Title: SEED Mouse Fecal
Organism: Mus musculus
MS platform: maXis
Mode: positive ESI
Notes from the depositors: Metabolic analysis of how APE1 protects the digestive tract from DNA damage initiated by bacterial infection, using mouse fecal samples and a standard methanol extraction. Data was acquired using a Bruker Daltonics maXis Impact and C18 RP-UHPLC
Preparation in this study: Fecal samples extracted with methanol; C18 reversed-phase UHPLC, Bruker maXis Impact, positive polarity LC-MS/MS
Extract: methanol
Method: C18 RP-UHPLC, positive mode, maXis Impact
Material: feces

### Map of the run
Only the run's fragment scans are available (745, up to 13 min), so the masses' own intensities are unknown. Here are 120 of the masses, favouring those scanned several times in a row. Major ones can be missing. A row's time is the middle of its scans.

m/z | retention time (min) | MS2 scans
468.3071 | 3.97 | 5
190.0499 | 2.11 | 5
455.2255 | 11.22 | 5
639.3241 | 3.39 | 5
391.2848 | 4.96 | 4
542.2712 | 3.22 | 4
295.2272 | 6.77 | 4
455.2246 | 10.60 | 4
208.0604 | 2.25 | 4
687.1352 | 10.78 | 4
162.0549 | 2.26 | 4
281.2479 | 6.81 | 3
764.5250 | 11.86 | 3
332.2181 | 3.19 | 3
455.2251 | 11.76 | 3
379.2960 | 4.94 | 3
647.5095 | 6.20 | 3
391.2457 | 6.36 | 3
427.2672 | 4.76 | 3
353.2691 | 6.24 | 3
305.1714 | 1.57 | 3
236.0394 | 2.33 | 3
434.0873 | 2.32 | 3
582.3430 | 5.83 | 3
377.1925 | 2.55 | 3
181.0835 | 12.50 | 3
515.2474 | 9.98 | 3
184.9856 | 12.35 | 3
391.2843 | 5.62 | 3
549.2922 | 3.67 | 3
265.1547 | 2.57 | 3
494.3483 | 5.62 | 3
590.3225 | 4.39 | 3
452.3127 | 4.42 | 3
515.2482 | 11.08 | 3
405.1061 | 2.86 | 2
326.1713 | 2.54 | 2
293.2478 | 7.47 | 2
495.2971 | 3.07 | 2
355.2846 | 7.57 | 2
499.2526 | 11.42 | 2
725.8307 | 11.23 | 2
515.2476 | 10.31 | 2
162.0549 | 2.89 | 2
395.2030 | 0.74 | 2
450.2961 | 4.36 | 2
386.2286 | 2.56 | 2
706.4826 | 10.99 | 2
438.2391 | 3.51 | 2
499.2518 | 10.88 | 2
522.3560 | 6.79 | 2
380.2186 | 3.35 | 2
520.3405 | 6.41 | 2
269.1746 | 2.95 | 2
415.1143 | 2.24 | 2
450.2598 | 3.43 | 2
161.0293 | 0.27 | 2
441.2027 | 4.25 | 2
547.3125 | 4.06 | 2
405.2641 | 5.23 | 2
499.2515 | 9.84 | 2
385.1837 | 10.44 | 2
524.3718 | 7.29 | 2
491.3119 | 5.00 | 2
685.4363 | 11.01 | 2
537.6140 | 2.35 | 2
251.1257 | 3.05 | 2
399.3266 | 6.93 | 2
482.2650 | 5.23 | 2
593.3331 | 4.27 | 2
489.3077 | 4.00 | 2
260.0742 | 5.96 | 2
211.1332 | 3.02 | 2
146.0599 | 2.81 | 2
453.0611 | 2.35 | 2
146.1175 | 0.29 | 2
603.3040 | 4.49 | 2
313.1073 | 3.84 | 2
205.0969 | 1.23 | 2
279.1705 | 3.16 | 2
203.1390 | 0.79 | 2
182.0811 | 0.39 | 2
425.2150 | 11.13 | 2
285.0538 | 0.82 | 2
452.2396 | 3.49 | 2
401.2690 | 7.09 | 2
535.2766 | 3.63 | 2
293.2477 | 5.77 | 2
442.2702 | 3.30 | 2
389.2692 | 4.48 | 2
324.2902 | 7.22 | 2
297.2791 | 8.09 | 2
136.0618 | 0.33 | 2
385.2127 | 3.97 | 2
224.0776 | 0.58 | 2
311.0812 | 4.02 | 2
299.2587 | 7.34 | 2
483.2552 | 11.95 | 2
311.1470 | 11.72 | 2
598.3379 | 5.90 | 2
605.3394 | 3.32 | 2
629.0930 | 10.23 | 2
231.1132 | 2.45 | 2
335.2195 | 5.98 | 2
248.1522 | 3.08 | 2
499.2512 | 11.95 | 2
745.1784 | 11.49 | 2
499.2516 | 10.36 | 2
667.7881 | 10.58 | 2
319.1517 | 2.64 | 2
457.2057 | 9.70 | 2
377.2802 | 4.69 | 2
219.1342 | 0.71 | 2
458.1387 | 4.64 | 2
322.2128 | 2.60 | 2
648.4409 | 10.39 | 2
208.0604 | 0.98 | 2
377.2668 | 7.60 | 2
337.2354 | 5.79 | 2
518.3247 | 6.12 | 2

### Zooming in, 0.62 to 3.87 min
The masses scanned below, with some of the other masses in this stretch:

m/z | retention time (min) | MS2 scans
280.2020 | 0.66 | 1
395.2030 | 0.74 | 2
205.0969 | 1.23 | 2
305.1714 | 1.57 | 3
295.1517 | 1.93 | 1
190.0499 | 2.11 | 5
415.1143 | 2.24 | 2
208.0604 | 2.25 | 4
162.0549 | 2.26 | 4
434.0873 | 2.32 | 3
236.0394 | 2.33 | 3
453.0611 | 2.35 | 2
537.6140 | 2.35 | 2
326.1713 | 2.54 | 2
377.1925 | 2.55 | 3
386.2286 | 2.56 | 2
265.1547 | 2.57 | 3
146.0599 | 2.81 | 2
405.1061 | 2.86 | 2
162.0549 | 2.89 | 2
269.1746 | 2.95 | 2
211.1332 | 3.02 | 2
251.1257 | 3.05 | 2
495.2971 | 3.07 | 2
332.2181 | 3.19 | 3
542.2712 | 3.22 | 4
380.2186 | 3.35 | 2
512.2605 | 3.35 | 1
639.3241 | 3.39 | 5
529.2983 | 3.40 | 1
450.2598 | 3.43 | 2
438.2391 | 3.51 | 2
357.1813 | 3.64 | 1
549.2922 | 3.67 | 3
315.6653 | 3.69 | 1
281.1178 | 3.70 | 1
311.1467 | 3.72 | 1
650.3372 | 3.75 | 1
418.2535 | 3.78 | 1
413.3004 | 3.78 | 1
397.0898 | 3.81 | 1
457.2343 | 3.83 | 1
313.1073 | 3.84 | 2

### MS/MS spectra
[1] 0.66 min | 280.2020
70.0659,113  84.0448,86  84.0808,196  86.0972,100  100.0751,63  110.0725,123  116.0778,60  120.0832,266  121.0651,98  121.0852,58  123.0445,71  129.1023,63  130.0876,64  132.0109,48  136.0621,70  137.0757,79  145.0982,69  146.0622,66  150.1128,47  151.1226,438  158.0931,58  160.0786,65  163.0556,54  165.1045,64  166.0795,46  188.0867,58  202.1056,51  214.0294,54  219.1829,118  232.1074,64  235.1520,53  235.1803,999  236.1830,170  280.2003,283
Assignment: Tentative composition C15H26N3O2+.
Peaks: 70.0659 C4H8N+; 84.0448 C4H6NO+ (C11H20N2O lost); 84.0808 C5H10N+ (C10H16N2O2 lost); 86.0972 C5H12N+ (C10H14N2O2 lost); 100.0751 C5H10NO+ (C10H16N2O lost); 121.0651 C8H9O+ (C7H17N3O lost); 123.0445 C7H7O2+ (C8H19N3 lost); 129.1023 C6H13N2O+ (C9H13NO lost); 145.0982 C6H13N2O2+ (C9H13N lost); 151.1226 C9H15N2+ (C6H11NO2 lost); 158.0931 C6H12N3O2+ (C9H14 lost); 235.1803 C14H23N2O+ (CH3NO lost); 280.2003 C15H26N3O2+ (precursor)

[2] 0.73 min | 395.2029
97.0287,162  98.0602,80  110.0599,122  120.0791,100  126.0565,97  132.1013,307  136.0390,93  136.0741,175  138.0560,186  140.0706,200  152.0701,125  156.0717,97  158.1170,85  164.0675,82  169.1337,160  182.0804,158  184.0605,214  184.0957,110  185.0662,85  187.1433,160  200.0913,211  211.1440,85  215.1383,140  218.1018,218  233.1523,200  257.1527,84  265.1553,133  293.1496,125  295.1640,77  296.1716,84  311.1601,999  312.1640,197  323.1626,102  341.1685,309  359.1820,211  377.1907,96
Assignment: Ion C16H31N2O9+, likely [M+H]+ of C16H30N2O9; structure open. Class: Carboxylic acids and derivatives.
Peaks: 97.0287 C5H5O2+; 98.0602 C5H8NO+; 110.0599 C6H8NO+; 132.1013 C6H14NO2+; 136.0390 C7H6NO2+; 138.0560 C7H8NO2+; 140.0706 C7H10NO2+; 152.0701 C8H10NO2+; 158.1170 C8H16NO2+; 169.1337 C9H17N2O+; 182.0804 C9H12NO3+; 184.0605 C8H10NO4+; 187.1433 C9H19N2O2+; 200.0913 C9H14NO4+ (C7H17NO5 lost); 211.1440 C11H19N2O2+ (C5H12O7 lost); 215.1383 C10H19N2O3+ (C6H12O6 lost); 218.1018 C9H16NO5+ (C7H15NO4 lost); 265.1553 C14H21N2O3+; 293.1496 C15H21N2O4+; 311.1601 C15H23N2O5+; 359.1820 C16H27N2O7+ (2 H2O lost)

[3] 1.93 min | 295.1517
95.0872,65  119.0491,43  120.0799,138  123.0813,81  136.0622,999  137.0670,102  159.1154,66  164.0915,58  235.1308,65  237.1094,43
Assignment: Low-mass fragments fit 136.0622 C5H6N5+. Often a marker: 136.0622 (protonated adenine); isomers are possible. Tentative formulas, best first: C12H19N6O3+ 0.33.

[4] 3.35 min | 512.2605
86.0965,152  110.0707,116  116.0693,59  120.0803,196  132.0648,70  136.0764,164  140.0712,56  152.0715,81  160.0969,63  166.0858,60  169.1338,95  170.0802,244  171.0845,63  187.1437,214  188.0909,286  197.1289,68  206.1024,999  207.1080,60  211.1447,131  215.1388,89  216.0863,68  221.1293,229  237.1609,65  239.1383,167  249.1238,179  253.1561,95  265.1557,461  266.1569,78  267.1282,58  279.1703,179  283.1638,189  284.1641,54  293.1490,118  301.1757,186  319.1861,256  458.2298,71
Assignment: Tentative composition C24H38N3O9+.
Peaks: 86.0965 C5H12N+; 110.0707 C5H8N3+; 120.0803 C8H10N+; 132.0648 C5H10NO3+; 136.0764 C8H10NO+; 140.0712 C7H10NO2+; 152.0715 C8H10NO2+; 160.0969 C7H14NO3+; 166.0858 C9H12NO2+; 169.1338 C9H17N2O+; 187.1437 C9H19N2O2+; 188.0909 C8H14NO4+; 197.1289 C10H17N2O2+; 206.1024 C8H16NO5+; 211.1447 C11H19N2O2+; 215.1388 C10H19N2O3+; 216.0863 C9H14NO5+; 221.1293 C12H17N2O2+; 239.1383 C12H19N2O3+; 249.1238 C13H17N2O3+; 265.1557 C14H21N2O3+; 279.1703 C15H23N2O3+; 284.1641 C18H22NO2+; 293.1490 C15H21N2O4+; 301.1757 C14H25N2O5+; 319.1861 C14H27N2O6+ (C10H11NO3 lost); 458.2298 C24H32N3O6+ (3 H2O lost)

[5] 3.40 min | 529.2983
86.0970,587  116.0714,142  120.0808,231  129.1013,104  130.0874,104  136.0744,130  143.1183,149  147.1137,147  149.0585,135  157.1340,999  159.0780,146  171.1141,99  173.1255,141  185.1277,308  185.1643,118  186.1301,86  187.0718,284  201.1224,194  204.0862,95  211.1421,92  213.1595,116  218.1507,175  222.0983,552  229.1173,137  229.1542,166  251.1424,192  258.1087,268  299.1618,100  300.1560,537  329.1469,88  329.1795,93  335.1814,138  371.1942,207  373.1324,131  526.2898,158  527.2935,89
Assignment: Low-mass fragments fit 157.1340 C8H17N2O+, 143.1183 C7H15N2O+, 120.0808 C8H10N+, 86.0970 C5H12N+. Often a marker: 120.0808 (phenylalanine immonium), 86.0970 (leucine or isoleucine immonium); isomers are possible. Tentative formulas, best first: C23H41N6O8+ 0.11.

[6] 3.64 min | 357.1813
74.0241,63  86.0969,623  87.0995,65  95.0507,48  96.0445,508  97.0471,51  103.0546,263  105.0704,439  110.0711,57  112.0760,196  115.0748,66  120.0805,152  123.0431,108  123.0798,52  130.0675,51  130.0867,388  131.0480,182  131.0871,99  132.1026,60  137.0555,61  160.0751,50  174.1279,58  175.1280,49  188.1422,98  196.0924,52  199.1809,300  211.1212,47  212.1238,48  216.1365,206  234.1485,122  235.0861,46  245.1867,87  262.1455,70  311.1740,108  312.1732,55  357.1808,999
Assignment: Tentative composition C20H25N2O4+. This spectrum alone may not be enough to confirm it.
Peaks: 74.0241 C2H4NO2+; 86.0969 C5H12N+; 96.0445 C5H6NO+; 103.0546 C8H7+; 105.0704 C8H9+; 112.0760 C6H10NO+; 115.0748 C6H11O2+; 120.0805 C8H10N+; 123.0798 C8H11O+; 130.0867 C6H12NO2+; 132.1026 C6H14NO2+; 137.0555 C3H9N2O4+; 160.0751 C10H10NO+ (C10H15NO3 lost); 174.1279 C12H16N+ (C8H9NO4 lost); 234.1485 C14H20NO2+ (C6H5NO2 lost); 357.1808 C20H25N2O4+ (precursor)

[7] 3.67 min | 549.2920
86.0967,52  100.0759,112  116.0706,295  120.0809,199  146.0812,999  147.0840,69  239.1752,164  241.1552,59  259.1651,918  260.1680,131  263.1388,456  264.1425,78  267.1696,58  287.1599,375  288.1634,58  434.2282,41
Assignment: Tentative composition C27H41N4O8+.
Peaks: 86.0967 C5H12N+; 100.0759 C5H10NO+; 116.0706 C5H10NO2+; 120.0809 C8H10N+; 146.0812 C6H12NO3+; 239.1752 C13H23N2O2+; 241.1552 C12H21N2O3+; 259.1651 C12H23N2O4+; 263.1388 C14H19N2O3+; 267.1696 C14H23N2O3+; 287.1599 C13H23N2O5+; 434.2282 C22H32N3O6+ (C5H9NO2 lost)

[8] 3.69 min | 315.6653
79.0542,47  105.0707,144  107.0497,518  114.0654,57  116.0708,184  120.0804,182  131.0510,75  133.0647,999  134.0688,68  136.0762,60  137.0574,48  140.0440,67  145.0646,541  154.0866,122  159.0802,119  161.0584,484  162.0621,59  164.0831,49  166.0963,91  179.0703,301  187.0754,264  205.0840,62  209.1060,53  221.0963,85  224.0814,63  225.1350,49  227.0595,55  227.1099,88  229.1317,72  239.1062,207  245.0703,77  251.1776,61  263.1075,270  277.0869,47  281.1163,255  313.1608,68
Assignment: Low-mass fragments fit 107.0497 C7H7O+.

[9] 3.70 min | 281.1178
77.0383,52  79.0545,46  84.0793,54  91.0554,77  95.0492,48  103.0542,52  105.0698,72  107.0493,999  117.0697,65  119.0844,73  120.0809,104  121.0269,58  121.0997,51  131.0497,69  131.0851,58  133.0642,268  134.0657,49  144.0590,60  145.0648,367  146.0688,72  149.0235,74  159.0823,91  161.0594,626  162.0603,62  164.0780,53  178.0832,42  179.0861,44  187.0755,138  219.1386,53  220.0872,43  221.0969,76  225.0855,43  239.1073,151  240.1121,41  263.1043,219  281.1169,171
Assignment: Mass differences fit C2H2O to 239.1073. Tentative formulas, best first: C18H17O3+ 0.91. Under C18H17O3+: assigned ions: 239.1073 C16H15O2+, 221.0969 C16H13O+, 187.0755 C12H11O2+, 179.0861 C14H11+, 161.0594 C10H9O2+, 149.0235 C8H5O3+, 145.0648 C10H9O+, 133.0642 C9H9O+, 131.0851 C10H11+, 131.0497 C9H7O+, 117.0697 C9H9+, 107.0493 C7H7O+, 105.0698 C8H9+, 103.0542 C8H7+, 95.0492 C6H7O+, 79.0545 C6H7+, 77.0383 C6H5+.

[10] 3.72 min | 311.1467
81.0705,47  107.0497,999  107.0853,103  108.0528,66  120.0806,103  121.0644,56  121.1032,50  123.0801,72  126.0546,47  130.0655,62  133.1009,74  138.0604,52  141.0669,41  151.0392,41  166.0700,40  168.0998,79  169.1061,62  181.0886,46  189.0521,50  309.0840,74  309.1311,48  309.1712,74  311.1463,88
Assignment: Low-mass fragments fit 133.1009 C10H13+, 130.0655 C9H8N+, 123.0801 C8H11O+, 120.0806 C8H10N+, 107.0853 C8H11+, 107.0497 C7H7O+.

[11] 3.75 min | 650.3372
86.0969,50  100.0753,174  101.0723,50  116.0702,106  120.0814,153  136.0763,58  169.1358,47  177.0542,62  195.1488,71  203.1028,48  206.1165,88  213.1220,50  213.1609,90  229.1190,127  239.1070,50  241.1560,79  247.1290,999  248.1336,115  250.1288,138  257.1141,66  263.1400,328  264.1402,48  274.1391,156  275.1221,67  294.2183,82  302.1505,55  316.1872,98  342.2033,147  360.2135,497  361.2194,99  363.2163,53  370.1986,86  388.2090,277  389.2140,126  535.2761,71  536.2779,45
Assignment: Ion C31H48N5O10+, likely [M+H]+ of C31H47N5O10; structure open. Class: Carboxylic acids and derivatives.
Peaks: 86.0969 C5H12N+; 100.0753 C5H10NO+; 116.0702 C5H10NO2+; 120.0814 C8H10N+; 136.0763 C8H10NO+; 177.0542 C10H9O3+; 195.1488 C11H19N2O+; 203.1028 C8H15N2O4+; 229.1190 C10H17N2O4+; 239.1070 C16H15O2+; 247.1290 C10H19N2O5+; 250.1288 C10H20NO6+; 257.1141 C11H17N2O5+; 263.1400 C14H19N2O3+; 274.1391 C11H20N3O5+; 294.2183 C16H28N3O2+; 302.1505 C16H20N3O3+; 316.1872 C14H26N3O5+; 342.2033 C16H28N3O5+; 360.2135 C16H30N3O6+; 363.2163 C21H31O5+; 388.2090 C17H30N3O7+; 535.2761 C26H39N4O8+ (C5H9NO2 lost)

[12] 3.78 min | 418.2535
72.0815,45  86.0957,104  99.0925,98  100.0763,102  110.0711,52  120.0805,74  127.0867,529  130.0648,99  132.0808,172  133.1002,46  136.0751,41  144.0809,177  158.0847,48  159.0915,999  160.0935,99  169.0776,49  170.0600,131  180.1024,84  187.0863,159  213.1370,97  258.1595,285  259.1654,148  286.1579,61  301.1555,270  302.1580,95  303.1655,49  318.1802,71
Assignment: Ion C22H33N4O4+, likely [M+H]+ of C22H32N4O4; structure open. What was isolated is the M+1 isotope of that ion.

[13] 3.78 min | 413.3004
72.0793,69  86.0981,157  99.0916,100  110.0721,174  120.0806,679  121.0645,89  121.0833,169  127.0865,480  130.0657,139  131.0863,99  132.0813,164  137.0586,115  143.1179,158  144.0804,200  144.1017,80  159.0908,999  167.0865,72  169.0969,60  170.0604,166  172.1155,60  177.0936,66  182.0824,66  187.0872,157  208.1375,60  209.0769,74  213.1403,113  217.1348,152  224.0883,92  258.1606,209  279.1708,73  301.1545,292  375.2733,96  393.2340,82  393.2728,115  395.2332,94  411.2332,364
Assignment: Low-mass fragments fit 169.0969 C8H13N2O2+, 144.1017 C7H14NO2+, 144.0804 C10H10N+, 143.1179 C7H15N2O+, 132.0813 C9H10N+, 130.0657 C9H8N+, 127.0865 C6H11N2O+, 121.0645 C8H9O+, 120.0806 C8H10N+, 99.0916 C5H11N2+. Often a marker: 120.0806 (phenylalanine immonium); isomers are possible.

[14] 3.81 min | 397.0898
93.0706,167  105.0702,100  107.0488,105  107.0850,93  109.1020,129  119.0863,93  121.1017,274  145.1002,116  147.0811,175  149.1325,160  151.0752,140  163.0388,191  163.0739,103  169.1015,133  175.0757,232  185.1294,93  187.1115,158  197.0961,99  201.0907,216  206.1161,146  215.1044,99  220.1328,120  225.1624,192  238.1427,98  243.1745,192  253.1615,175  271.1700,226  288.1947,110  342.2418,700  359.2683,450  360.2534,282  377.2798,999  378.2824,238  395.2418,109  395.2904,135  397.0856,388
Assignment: Tentative composition C19H18NaO8+. Another ion of the same compound would help confirm this. Some main peaks are unassigned, so the spectrum may be mixed.

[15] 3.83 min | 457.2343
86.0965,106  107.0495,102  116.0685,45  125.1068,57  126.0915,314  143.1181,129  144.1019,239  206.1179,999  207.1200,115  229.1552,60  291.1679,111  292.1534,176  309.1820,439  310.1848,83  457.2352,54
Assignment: Tentative composition C25H33N2O6+.
Chance of each structure for C25H32N2O6 [M+H]+: O=C(O)CCCN(CCCNC(=O)CCc1ccc(O)cc1)C(=O)CCc1ccc(O)cc1 (in silico) 12%; none of these 88%
Peaks: 86.0965 C5H12N+; 107.0495 C7H7O+; 125.1068 C7H13N2+; 126.0915 C7H12NO+; 143.1181 C7H15N2O+; 144.1019 C7H14NO2+; 206.1179 C12H16NO2+; 229.1552 C11H21N2O3+; 309.1820 C16H25N2O4+ (C9H8O2 lost); 457.2352 C25H33N2O6+ (precursor)

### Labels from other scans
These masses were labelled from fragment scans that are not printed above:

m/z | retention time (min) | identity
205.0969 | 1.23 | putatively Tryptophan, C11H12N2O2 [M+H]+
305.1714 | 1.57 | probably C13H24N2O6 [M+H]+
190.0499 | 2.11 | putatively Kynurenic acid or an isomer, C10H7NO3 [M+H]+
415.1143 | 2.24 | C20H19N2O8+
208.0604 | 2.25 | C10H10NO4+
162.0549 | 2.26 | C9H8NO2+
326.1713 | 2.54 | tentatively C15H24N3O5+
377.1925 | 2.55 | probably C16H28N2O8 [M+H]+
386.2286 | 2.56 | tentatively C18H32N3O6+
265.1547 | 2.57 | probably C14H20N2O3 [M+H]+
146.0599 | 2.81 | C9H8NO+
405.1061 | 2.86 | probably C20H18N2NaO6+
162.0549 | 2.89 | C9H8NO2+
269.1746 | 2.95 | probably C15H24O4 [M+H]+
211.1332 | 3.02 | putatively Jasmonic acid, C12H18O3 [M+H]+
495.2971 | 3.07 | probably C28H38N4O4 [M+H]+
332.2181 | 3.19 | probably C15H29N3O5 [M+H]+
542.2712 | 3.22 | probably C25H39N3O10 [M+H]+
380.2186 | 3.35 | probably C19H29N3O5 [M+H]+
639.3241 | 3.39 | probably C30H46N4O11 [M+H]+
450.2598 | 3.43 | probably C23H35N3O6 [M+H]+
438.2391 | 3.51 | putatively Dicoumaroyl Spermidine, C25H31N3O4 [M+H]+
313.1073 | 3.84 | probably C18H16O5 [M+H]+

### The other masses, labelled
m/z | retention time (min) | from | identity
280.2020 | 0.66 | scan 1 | tentatively C15H26N3O2+
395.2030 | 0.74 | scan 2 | probably C16H30N2O9 [M+H]+
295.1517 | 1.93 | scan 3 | unlabelled
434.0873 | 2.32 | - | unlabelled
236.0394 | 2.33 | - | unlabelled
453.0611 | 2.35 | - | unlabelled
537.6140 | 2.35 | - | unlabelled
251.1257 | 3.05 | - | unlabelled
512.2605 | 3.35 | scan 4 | tentatively C24H38N3O9+
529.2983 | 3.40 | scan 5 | unlabelled
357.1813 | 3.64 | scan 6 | tentatively C20H25N2O4+
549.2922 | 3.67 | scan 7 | tentatively C27H41N4O8+
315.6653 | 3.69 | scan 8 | unlabelled
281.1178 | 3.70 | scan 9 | unlabelled
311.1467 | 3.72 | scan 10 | unlabelled
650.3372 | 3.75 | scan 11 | probably C31H47N5O10 [M+H]+
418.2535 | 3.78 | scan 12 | perhaps an isotope peak of C22H33N4O4+
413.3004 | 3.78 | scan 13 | unlabelled
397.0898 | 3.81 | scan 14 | tentatively C19H18NaO8+ (the spectrum may be mixed)
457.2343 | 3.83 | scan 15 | tentatively C25H33N2O6+